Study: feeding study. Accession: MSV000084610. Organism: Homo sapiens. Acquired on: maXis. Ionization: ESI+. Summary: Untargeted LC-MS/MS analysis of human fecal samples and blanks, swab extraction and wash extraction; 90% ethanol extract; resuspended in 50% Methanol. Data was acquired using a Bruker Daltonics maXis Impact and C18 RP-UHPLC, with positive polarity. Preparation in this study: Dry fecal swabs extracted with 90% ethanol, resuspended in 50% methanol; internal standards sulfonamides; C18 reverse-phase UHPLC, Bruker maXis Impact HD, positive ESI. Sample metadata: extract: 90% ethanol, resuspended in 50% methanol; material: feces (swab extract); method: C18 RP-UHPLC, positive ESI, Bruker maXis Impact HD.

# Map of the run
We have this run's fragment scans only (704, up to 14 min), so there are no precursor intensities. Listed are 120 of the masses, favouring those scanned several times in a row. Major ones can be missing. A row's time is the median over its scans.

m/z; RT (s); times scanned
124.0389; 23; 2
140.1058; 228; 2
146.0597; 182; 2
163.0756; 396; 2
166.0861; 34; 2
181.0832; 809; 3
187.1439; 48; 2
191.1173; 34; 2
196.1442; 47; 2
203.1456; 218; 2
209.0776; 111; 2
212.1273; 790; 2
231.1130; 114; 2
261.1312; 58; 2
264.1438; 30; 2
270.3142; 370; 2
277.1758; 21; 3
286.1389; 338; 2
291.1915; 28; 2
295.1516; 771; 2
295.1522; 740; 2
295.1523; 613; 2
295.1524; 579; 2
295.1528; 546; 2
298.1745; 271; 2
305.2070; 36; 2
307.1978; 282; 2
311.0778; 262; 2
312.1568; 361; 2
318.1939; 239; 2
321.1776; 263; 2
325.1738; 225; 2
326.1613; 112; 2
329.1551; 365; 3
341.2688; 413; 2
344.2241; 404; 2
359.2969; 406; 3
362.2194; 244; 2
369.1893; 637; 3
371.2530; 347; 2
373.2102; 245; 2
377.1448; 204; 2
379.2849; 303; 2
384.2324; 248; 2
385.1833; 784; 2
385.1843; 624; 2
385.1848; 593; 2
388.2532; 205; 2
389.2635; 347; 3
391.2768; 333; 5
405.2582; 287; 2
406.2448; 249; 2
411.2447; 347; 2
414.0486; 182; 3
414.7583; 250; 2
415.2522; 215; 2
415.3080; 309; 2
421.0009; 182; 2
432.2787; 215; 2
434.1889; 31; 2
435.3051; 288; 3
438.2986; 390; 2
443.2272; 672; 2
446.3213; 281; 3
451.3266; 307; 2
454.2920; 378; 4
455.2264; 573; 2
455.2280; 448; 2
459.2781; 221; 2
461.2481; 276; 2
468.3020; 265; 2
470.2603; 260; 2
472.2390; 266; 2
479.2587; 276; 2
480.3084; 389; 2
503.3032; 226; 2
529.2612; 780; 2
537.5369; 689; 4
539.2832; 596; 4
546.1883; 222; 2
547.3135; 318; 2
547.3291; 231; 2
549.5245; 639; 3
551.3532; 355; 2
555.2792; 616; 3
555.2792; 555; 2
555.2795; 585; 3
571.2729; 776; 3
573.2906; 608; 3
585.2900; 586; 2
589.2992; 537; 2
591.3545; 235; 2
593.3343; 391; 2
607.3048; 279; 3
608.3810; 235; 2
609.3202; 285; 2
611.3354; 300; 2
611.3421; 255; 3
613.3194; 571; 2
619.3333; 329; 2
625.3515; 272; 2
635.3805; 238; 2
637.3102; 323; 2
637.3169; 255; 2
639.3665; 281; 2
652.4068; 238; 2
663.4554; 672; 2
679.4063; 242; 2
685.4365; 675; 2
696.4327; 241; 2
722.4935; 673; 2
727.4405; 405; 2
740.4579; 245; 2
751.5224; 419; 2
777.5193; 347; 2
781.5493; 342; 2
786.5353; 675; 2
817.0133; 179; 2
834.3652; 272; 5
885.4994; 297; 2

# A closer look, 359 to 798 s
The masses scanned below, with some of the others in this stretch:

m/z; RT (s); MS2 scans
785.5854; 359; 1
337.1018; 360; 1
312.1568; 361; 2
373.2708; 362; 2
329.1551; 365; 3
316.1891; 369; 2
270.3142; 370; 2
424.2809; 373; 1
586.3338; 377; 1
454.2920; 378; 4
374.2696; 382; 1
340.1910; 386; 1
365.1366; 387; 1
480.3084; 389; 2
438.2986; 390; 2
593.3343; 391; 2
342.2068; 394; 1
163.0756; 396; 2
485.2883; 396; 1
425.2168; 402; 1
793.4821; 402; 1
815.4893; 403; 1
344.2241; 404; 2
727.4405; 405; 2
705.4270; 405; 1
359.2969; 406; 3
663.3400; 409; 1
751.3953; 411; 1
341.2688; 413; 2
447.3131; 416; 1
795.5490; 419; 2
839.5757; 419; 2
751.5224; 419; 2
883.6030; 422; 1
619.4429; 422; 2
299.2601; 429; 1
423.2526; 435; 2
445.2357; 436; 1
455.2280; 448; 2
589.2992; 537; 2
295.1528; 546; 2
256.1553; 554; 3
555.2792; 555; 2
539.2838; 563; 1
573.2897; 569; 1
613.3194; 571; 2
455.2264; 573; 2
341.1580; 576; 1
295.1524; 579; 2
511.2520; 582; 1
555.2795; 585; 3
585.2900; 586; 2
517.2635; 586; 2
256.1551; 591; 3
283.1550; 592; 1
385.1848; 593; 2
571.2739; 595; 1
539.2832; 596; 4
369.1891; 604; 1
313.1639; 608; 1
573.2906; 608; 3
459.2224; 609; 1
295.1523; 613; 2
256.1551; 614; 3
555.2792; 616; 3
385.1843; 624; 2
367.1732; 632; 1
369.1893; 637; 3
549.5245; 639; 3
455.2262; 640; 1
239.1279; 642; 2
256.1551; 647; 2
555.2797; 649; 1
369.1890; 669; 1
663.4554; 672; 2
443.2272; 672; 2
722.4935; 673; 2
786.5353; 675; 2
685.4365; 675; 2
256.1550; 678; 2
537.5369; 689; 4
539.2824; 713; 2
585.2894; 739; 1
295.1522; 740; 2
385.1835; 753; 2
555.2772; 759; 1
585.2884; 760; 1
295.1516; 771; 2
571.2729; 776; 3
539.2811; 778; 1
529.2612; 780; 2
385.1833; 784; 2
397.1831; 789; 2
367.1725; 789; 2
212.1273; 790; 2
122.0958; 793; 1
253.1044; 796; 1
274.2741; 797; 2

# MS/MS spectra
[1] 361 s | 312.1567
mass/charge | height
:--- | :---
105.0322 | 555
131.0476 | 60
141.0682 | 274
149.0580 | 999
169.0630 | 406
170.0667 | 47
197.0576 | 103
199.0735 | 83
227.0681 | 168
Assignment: Composition C19H22NO3+; not identified further. Confidence 1.00. Likely class: Benzodioxoles.
Fragment ions:
- 227.0681 = C14H11O3+ (C5H11N lost)
- 199.0735 = C13H11O2+
- 197.0576 = C13H9O2+
- 169.0630 = C12H9O+
- 149.0580 = C9H9O2+
- 141.0682 = C11H9+
- 131.0476 = C9H7O+
- 105.0322 = C7H5O+

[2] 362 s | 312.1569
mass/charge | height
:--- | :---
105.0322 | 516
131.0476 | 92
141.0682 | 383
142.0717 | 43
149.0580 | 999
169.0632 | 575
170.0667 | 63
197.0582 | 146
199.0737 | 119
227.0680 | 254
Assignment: Composition C19H22NO3+; not identified further. Confidence 1.00. Likely class: Benzodioxoles.
Fragment ions:
- 227.0680 = C14H11O3+ (C5H11N lost)
- 199.0737 = C13H11O2+
- 197.0582 = C13H9O2+
- 169.0632 = C12H9O+
- 149.0580 = C9H9O2+
- 141.0682 = C11H9+
- 131.0476 = C9H7O+
- 105.0322 = C7H5O+

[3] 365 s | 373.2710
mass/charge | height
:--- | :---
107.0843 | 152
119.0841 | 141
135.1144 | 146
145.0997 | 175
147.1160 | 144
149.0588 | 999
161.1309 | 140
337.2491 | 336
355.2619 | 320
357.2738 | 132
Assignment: Best ion formula, uncertain: C24H37O3+. Confidence 0.66.
Fragment ions:
- 355.2619 = C24H35O2+ (H2O lost)
- 337.2491 = C24H33O+ (2 H2O lost)
- 161.1309 = C12H17+
- 149.0588 = C9H9O2+
- 147.1160 = C11H15+
- 145.0997 = C11H13+
- 119.0841 = C9H11+
- 107.0843 = C8H11+

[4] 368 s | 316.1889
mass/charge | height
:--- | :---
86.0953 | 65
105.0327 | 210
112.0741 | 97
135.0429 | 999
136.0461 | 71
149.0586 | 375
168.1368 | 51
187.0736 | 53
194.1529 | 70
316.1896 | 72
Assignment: Composition C19H26NO3+; not identified further. Confidence 1.00.
Fragment ions:
- 316.1896 = C19H26NO3+ (precursor)
- 194.1529 = C12H20NO+
- 187.0736 = C12H11O2+
- 168.1368 = C10H18NO+
- 149.0586 = C9H9O2+
- 135.0429 = C8H7O2+
- 112.0741 = C6H10NO+
- 105.0327 = C7H5O+
- 86.0953 = C5H12N+

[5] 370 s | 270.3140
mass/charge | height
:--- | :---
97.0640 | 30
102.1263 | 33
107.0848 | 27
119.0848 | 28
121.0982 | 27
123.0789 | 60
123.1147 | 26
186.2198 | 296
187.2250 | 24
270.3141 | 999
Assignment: Composition C18H40N+; not identified further. Confidence 0.98.
Fragment ions:
- 270.3141 = C18H40N+ (precursor)
- 186.2198 = C12H28N+ (C6H12 lost)
- 102.1263 = C6H16N+

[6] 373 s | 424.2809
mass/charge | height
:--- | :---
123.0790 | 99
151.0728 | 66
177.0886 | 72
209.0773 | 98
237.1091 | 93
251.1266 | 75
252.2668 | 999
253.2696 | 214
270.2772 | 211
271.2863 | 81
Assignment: A weak lead: LPE O-15:1, C20H42NO6P, [M+H]+. Confidence 0.58.
Fragment ions:
- 270.2772 = C17H36NO+
- 252.2668 = C17H34N+

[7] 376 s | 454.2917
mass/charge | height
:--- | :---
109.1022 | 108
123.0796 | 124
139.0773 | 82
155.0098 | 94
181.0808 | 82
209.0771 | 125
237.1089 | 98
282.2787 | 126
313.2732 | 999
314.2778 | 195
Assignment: Fragments are those of a lysophosphatidylethanolamine. Mass fits LPE 16:0, C21H44NO7P, as [M+H]+.
Fragment ions:
- 313.2732 = C19H37O3+
- 282.2787 = C18H36NO+
- 155.0098 = C3H8O5P+

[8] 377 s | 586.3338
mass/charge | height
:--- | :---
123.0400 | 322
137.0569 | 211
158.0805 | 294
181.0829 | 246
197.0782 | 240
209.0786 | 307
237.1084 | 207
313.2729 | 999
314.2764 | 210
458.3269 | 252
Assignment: No formula scored well. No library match.

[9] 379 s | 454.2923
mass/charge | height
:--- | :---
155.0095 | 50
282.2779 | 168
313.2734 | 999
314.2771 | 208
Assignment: Fragments are those of a lysophosphatidylethanolamine. Mass fits LPE 16:0, C21H44NO7P, as [M+H]+.
Fragment ions:
- 313.2734 = C19H37O3+
- 282.2779 = C18H36NO+
- 155.0095 = C3H8O5P+

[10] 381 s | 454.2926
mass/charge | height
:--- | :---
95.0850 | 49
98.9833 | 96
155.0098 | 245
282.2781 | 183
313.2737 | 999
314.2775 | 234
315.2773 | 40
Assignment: Fragments are those of a lysophosphatidylethanolamine. Mass fits LPE 16:0, C21H44NO7P, as [M+H]+.
Fragment ions:
- 313.2737 = C19H37O3+
- 282.2781 = C18H36NO+
- 155.0098 = C3H8O5P+
- 98.9833 = H4O4P+
- 95.0850 = C7H11+

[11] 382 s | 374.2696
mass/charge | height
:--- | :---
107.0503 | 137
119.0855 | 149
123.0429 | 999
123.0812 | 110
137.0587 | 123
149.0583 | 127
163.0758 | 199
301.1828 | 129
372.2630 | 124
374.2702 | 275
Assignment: Best ion formula, uncertain: C23H36NO3+. Confidence 0.53.
Fragment ions:
- 163.0758 = C10H11O2+
- 149.0583 = C9H9O2+
- 137.0587 = C8H9O2+
- 119.0855 = C9H11+

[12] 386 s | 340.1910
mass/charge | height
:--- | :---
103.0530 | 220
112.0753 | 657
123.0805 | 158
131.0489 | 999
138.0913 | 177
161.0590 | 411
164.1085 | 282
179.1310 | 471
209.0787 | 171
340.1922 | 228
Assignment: Best ion formula, uncertain: C21H26NO3+. Confidence 0.79. Likely class: Benzodioxoles.
Fragment ions:
- 340.1922 = C21H26NO3+ (precursor)
- 179.1310 = C11H17NO+•
- 161.0590 = C10H9O2+
- 138.0913 = C8H12NO+
- 131.0489 = C9H7O+
- 112.0753 = C6H10NO+
- 103.0530 = C8H7+

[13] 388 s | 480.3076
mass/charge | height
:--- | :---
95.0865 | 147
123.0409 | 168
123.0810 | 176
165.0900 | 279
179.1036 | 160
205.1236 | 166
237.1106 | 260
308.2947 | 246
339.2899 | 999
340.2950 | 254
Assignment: Fragments are those of a lysophosphatidylethanolamine. Mass fits LPE 18:1, C23H46NO7P, as [M+H]+.
Fragment ions:
- 339.2899 = C21H39O3+
- 308.2947 = C20H38NO+
- 237.1106 = C13H17O4+
- 165.0900 = C10H13O2+

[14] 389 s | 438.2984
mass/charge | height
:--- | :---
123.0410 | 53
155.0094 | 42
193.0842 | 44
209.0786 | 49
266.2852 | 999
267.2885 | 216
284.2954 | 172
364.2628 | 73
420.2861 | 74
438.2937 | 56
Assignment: Likely formula C21H44NO6P ([M+H]+, ion C21H45NO6P+). Confidence 0.93. Likely class: Glycerophospholipids.
Fragment ions:
- 438.2937 = C21H45NO6P+ (precursor)
- 420.2861 = C21H43NO5P+ (H2O lost)
- 284.2954 = C18H38NO+
- 266.2852 = C18H36N+
- 193.0842 = C11H13O3+
- 155.0094 = C3H8O5P+

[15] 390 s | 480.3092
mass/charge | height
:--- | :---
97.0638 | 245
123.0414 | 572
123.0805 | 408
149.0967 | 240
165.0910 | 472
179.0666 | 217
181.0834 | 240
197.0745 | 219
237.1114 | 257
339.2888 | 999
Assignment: LPE 18:1, C23H46NO7P, [M+H]+; lysophosphatidylethanolamine by its class-specific fragments.
Fragment ions:
- 339.2888 = C21H39O3+
- 237.1114 = C13H17O4+
- 165.0910 = C10H13O2+
- 149.0967 = C10H13O+
- 97.0638 = C6H9O+

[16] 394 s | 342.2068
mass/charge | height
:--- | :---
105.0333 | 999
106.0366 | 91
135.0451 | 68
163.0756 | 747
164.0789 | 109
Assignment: Composition C21H28NO3+; not identified further. Confidence 1.00. Likely class: Benzodioxoles.
Fragment ions:
- 163.0756 = C10H11O2+
- 105.0333 = C7H5O+

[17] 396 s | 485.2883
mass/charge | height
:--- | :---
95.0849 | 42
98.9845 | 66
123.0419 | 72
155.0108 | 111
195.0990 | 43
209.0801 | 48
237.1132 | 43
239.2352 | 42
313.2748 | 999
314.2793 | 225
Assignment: Level 3: C22H45O9P | [M+H]+ | LPG 16:0 or isomer. Class: lysophosphatidylglycerol.
Fragment ions:
- 313.2748 = C19H37O3+
- 239.2352 = C16H31O+
- 155.0108 = C3H8O5P+

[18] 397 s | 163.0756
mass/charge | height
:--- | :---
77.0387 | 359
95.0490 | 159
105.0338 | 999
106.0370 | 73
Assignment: Composition C10H11O2+; not identified further. Confidence 1.00.
Fragment ions:
- 105.0338 = C7H5O+ (C3H6O lost)
- 95.0490 = C6H7O+ (C4H4O lost)
- 77.0387 = C6H5+ (C4H6O2 lost)
Candidates, with the chance of each:
- 0.19 Allyl benzoate, C=CCOC(=O)c1ccccc1 as [M+H]+
- 0.07 Benzoylacetone, CC(=O)CC(=O)c1ccccc1 as [M+H]+
- 0.04 cyclopropyl benzoate, O=C(OC1CC1)c1ccccc1 as [M+H]+
- 0.03 3-hydroxypropyl benzoate, O=C(OCCCO)c1ccccc1 as [M+H-H2O]+
- 0.03 2-hydroxypropyl benzoate, CC(O)COC(=O)c1ccccc1 as [M+H-H2O]+
- 0.64 other

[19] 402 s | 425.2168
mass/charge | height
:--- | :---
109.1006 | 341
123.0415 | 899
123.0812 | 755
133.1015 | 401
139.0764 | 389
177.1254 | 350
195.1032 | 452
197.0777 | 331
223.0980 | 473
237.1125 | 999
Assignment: Fragments with one fitting formula: 133.1015 C10H13+, 109.1006 C8H13+. No formula scored well. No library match.

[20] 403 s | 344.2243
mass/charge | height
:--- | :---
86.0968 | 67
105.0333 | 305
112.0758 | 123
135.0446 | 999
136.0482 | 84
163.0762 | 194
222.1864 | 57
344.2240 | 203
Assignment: Tentative: Piperolein B (C21H29NO3, [M+H]+), O=C(CCCCCCC=Cc1ccc2c(c1)OCO2)N1CCCCC1, or a close isomer. Class: Benzodioxoles.
Fragment ions:
- 344.2240 = C21H30NO3+ (precursor)
- 135.0446 = C8H7O2+
- 112.0758 = C6H10NO+
- 86.0968 = C5H12N+

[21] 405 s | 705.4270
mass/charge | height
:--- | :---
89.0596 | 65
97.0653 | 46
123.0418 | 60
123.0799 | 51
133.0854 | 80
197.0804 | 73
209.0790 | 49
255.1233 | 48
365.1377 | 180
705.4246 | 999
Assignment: Fragments with one fitting formula: 97.0653 C6H9O+, 89.0596 C4H9O2+. Often a marker: 89.0596 (polyethylene glycol unit); isomers are possible. No formula scored well. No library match.

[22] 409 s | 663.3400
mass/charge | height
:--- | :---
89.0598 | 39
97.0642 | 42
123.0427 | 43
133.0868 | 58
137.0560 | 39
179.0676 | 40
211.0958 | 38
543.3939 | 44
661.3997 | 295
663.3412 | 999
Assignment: Fragments with one fitting formula: 89.0598 C4H9O2+. No formula scored well. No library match.

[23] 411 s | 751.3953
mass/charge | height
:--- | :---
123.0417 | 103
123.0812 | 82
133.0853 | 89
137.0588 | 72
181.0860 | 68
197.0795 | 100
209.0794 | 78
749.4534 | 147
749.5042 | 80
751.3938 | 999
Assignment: No formula scored well. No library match.

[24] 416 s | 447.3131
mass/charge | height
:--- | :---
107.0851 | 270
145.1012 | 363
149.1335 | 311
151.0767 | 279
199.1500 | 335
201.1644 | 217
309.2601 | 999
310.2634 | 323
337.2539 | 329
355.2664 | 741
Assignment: Fragments with one fitting formula: 145.1012 C11H13+, 107.0851 C8H11+. No formula scored well. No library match.

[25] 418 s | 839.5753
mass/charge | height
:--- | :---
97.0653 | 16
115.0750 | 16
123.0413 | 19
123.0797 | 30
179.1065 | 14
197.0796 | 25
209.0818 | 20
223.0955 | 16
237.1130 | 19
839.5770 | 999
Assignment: Fragments with one fitting formula: 97.0653 C6H9O+. No formula scored well. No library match.

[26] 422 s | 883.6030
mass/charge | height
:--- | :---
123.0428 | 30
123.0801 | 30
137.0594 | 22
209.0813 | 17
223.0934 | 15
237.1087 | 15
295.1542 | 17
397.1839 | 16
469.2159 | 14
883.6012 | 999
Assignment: Best ion formula, uncertain: C54H84NaO8+. This ion alone may not settle the call. Confidence 0.55.
Fragment ions:
- 883.6012 = C54H84NaO8+ (precursor)
- 295.1542 = C16H23O5+
- 237.1087 = C11H18NaO4+
- 223.0934 = C10H16NaO4+
- 209.0813 = C11H13O4+
- 137.0594 = C8H9O2+

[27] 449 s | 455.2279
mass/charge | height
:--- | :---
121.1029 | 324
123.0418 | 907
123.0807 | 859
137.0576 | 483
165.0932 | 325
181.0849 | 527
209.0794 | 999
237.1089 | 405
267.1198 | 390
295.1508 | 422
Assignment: Best ion formula, uncertain: C21H36NaO9+. This scan alone may not settle the call. Confidence 0.61.
Fragment ions:
- 237.1089 = C11H18NaO4+
- 209.0794 = C11H13O4+
- 181.0849 = C10H13O3+
- 137.0576 = C6H10NaO2+

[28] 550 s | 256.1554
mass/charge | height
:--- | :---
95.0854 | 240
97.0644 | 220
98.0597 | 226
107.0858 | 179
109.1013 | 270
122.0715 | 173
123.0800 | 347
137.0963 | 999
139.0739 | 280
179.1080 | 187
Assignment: Composition C13H22NO4+; not identified further. Confidence 0.97.
Fragment ions:
- 139.0739 = C8H11O2+
- 137.0963 = C9H13O+
- 122.0715 = C8H10O+•
- 109.1013 = C8H13+
- 107.0858 = C8H11+
- 98.0597 = C5H8NO+
- 97.0644 = C6H9O+
- 95.0854 = C7H11+

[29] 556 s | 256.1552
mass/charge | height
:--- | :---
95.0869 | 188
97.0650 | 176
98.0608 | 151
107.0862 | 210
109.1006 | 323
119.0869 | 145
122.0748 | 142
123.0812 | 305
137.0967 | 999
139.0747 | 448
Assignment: Composition C13H22NO4+; not identified further. Confidence 0.97.
Fragment ions:
- 139.0747 = C8H11O2+
- 137.0967 = C9H13O+
- 109.1006 = C8H13+
- 107.0862 = C8H11+
- 98.0608 = C5H8NO+
- 97.0650 = C6H9O+

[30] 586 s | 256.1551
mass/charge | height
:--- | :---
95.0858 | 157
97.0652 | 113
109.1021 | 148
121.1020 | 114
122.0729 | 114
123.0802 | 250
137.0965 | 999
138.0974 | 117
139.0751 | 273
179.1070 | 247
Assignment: Composition C13H22NO4+; not identified further. Confidence 0.97.
Fragment ions:
- 179.1070 = C11H15O2+ (C2H7NO2 lost)
- 139.0751 = C8H11O2+
- 137.0965 = C9H13O+
- 122.0729 = C8H10O+•
- 97.0652 = C6H9O+
- 95.0858 = C7H11+

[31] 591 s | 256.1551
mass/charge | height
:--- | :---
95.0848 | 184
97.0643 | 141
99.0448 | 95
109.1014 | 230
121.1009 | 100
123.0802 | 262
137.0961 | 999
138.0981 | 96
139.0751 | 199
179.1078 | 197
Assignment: Composition C13H22NO4+; not identified further. Confidence 0.97.
Fragment ions:
- 139.0751 = C8H11O2+
- 137.0961 = C9H13O+
- 121.1009 = C9H13+
- 109.1014 = C8H13+
- 99.0448 = C5H7O2+
- 97.0643 = C6H9O+
- 95.0848 = C7H11+

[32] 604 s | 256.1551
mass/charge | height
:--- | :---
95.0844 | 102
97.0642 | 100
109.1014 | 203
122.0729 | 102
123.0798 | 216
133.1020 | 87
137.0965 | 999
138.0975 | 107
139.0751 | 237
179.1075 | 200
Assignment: Composition C13H22NO4+; not identified further. Confidence 0.97.
Fragment ions:
- 139.0751 = C8H11O2+
- 137.0965 = C9H13O+
- 122.0729 = C8H10O+•
- 109.1014 = C8H13+
- 97.0642 = C6H9O+
- 95.0844 = C7H11+

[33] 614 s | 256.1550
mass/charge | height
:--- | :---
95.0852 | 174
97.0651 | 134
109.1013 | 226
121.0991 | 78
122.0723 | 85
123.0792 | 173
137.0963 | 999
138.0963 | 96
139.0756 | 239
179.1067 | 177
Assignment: Composition C13H22NO4+; not identified further. Confidence 0.97.
Fragment ions:
- 179.1067 = C11H15O2+ (C2H7NO2 lost)
- 139.0756 = C8H11O2+
- 137.0963 = C9H13O+
- 109.1013 = C8H13+
- 97.0651 = C6H9O+
- 95.0852 = C7H11+

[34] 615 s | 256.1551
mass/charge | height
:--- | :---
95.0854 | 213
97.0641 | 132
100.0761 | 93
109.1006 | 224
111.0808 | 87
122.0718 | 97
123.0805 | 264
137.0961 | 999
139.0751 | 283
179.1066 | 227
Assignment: Composition C13H22NO4+; not identified further. Confidence 0.97.
Fragment ions:
- 179.1066 = C11H15O2+ (C2H7NO2 lost)
- 139.0751 = C8H11O2+
- 137.0961 = C9H13O+
- 111.0808 = C7H11O+
- 109.1006 = C8H13+
- 100.0761 = C5H10NO+
- 97.0641 = C6H9O+
- 95.0854 = C7H11+

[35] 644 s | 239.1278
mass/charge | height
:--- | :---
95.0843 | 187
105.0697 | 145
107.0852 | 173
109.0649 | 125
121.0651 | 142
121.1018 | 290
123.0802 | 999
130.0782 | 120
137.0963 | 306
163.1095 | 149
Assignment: Composition C13H19O4+; not identified further. Confidence 0.96.
Fragment ions:
- 137.0963 = C9H13O+
- 130.0782 = C10H10+•
- 121.1018 = C9H13+
- 121.0651 = C8H9O+
- 109.0649 = C7H9O+
- 107.0852 = C8H11+
- 105.0697 = C8H9+
- 95.0843 = C7H11+
Candidates for C13H18O4 [M+H]+, with the chance of each:
- 0.12 CC12C=CC3(OO1)C(C)(C)CCC(=O)C3(C)O2
- 0.88 other

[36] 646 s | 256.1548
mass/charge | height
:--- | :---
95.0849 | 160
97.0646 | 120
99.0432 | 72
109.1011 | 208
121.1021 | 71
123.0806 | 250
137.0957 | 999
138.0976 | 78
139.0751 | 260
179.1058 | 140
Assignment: Composition C13H22NO4+; not identified further. Confidence 0.97.
Fragment ions:
- 179.1058 = C11H15O2+ (C2H7NO2 lost)
- 139.0751 = C8H11O2+
- 137.0957 = C9H13O+
- 109.1011 = C8H13+
- 99.0432 = C5H7O2+
- 97.0646 = C6H9O+
- 95.0849 = C7H11+

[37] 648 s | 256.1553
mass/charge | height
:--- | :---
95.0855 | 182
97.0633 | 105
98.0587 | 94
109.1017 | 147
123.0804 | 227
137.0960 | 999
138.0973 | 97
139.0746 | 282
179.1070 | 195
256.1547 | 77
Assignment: Composition C13H22NO4+; not identified further. Confidence 0.97.
Fragment ions:
- 256.1547 = C13H22NO4+ (precursor)
- 179.1070 = C11H15O2+ (C2H7NO2 lost)
- 139.0746 = C8H11O2+
- 137.0960 = C9H13O+
- 109.1017 = C8H13+
- 98.0587 = C5H8NO+
- 97.0633 = C6H9O+
- 95.0855 = C7H11+

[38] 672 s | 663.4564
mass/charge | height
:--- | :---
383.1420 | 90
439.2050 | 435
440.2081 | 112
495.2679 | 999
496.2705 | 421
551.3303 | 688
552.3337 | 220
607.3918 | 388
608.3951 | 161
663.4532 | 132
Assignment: [M+H]+ of Tris(2,4-di-tert-butylphenyl)phosphate (C42H63O4P); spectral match. CC(C)(C)c1ccc(OP(=O)(Oc2ccc(C(C)(C)C)cc2C(C)(C)C)Oc2ccc(C(C)(C)C)cc2C(C)(C)C)c(C(C)(C)C)c1. Compound class: Organic acids and derivatives / Organic phosphoric acids and derivatives.
Fragment ions:
- 663.4532 = C42H64O4P+ (precursor)
- 607.3918 = C38H56O4P+ (C4H8 lost)
- 551.3303 = C34H48O4P+
- 383.1420 = C22H24O4P+

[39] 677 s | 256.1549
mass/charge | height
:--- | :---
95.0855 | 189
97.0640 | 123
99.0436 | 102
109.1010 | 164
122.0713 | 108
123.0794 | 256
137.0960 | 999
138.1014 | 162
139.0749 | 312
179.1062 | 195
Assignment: Composition C13H22NO4+; not identified further. Confidence 0.97.
Fragment ions:
- 179.1062 = C11H15O2+ (C2H7NO2 lost)
- 139.0749 = C8H11O2+
- 137.0960 = C9H13O+
- 122.0713 = C8H10O+•
- 109.1010 = C8H13+
- 99.0436 = C5H7O2+
- 97.0640 = C6H9O+
- 95.0855 = C7H11+

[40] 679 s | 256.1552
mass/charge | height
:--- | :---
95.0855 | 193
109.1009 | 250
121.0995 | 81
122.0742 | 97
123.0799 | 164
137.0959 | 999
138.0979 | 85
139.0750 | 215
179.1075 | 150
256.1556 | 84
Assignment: Composition C13H22NO4+; not identified further. Confidence 0.97.
Fragment ions:
- 256.1556 = C13H22NO4+ (precursor)
- 139.0750 = C8H11O2+
- 137.0959 = C9H13O+
- 121.0995 = C9H13+
- 109.1009 = C8H13+
- 95.0855 = C7H11+

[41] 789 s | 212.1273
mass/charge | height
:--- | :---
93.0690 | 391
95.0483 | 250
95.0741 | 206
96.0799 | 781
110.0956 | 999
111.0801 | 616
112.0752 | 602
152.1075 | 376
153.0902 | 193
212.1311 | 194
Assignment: Composition C11H18NO3+; not identified further. Confidence 0.99.
Fragment ions:
- 153.0902 = C9H13O2+ (C2H5NO lost)
- 152.1075 = C9H14NO+ (C2H4O2 lost)
- 112.0752 = C6H10NO+
- 111.0801 = C7H11O+
- 110.0956 = C7H12N+
- 96.0799 = C6H10N+
- 95.0483 = C6H7O+
- 93.0690 = C7H9+

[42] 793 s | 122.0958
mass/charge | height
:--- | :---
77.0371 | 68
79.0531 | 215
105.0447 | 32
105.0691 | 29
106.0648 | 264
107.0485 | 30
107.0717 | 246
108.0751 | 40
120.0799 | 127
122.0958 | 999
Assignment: Composition C8H12N+; not identified further. Confidence 0.92.
Fragment ions:
- 122.0958 = C8H12N+ (precursor)
- 107.0717 = C7H9N+•
- 106.0648 = C7H8N+ (CH4 lost)
- 105.0691 = C8H9+ (NH3 lost)
- 79.0531 = C6H7+ (C2H5N lost)
- 77.0371 = C6H5+ (C2H7N lost)

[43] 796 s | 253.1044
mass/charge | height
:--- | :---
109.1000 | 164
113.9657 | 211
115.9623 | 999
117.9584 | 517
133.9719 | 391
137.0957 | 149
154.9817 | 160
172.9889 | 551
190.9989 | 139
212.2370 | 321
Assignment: No formula scored well. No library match.

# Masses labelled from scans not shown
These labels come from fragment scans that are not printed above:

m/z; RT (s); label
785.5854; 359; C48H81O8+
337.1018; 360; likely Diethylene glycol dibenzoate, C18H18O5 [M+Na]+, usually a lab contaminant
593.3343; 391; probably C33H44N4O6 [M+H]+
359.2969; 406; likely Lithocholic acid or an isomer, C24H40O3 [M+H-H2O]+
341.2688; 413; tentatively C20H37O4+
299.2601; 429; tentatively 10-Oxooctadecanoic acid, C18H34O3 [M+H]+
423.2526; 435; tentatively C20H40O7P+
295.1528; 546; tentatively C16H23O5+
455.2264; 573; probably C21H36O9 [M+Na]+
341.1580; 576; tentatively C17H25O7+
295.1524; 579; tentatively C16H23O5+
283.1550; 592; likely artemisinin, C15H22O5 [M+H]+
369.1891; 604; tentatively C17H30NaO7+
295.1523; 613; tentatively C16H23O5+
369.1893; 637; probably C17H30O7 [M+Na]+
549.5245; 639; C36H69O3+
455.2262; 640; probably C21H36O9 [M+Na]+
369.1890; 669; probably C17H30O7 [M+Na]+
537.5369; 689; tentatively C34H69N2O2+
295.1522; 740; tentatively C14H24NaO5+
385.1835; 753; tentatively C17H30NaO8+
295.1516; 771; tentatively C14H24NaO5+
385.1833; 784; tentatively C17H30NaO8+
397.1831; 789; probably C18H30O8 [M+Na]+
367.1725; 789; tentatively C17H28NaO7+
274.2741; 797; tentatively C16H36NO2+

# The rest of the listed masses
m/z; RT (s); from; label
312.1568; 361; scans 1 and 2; C19H22NO3+
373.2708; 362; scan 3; tentatively C24H37O3+
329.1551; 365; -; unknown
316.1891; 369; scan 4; C19H26NO3+
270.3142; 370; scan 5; C18H40N+
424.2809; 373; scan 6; tentatively LPE O-15:1, C20H42NO6P [M+H]+
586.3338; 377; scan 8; unknown
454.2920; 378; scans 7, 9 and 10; LPE 16:0, C21H44NO7P [M+H]+
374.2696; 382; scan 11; tentatively C23H36NO3+
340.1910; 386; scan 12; tentatively C21H26NO3+
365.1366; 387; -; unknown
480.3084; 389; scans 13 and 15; LPE 18:1, C23H46NO7P [M+H]+
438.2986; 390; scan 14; probably C21H44NO6P [M+H]+
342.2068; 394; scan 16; C21H28NO3+
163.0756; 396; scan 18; C10H11O2+
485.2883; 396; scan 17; tentatively LPG 16:0 or an isomer, C22H45O9P [M+H]+
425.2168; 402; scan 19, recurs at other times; unknown (perhaps background, or a peak's tail)
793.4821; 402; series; likely an ethoxylated polymer, one of a series 44.026 Da apart in neutral mass
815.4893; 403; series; likely an ethoxylated polymer, one of a series 44.026 Da apart in neutral mass
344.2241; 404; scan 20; tentatively Piperolein B or an isomer, C21H29NO3 [M+H]+
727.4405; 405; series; likely an ethoxylated polymer, one of a series 44.026 Da apart in neutral mass
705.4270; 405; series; likely an ethoxylated polymer, one of a series 44.026 Da apart in neutral mass
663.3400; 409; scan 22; unknown
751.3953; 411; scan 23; unknown
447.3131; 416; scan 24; unknown
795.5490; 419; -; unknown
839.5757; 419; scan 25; unknown
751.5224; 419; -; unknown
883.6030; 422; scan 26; tentatively C54H84NaO8+
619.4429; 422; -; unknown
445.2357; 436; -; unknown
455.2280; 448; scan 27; tentatively C21H36NaO9+
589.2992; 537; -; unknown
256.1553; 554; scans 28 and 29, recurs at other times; C13H22NO4+ (perhaps background, or a peak's tail)
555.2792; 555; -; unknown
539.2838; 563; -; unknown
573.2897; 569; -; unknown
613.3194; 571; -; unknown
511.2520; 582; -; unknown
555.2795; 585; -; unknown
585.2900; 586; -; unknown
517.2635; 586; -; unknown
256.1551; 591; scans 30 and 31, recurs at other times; C13H22NO4+ (perhaps background, or a peak's tail)
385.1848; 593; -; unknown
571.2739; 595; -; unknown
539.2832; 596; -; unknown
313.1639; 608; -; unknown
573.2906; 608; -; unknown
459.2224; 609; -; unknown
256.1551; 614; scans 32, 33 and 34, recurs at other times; C13H22NO4+ (perhaps background, or a peak's tail)
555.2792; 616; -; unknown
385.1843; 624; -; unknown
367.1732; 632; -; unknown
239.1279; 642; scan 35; C13H19O4+
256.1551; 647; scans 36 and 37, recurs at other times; C13H22NO4+ (perhaps background, or a peak's tail)
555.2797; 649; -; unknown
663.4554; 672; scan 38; putatively Tris(2,4-di-tert-butylphenyl)phosphate, C42H63O4P [M+H]+, usually a lab contaminant
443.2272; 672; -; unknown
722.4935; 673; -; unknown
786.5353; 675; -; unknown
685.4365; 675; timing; probably [M+Na]+ of the molecule that gives 663.4554 (putatively Tris(2,4-di-tert-butylphenyl)phosphate), usually a lab contaminant
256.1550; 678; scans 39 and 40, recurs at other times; C13H22NO4+ (perhaps background, or a peak's tail)
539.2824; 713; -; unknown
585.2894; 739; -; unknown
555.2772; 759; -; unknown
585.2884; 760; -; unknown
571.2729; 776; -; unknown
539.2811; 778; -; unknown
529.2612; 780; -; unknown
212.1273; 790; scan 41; C11H18NO3+
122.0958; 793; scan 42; C8H12N+
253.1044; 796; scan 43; unknown

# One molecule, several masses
- At 672 s, 2 masses probably come from one molecule, putatively Tris(2,4-di-tert-butylphenyl)phosphate (C42H63O4P), usually a lab contaminant: 663.4554 [M+H]+ and 685.4365 [M+Na]+.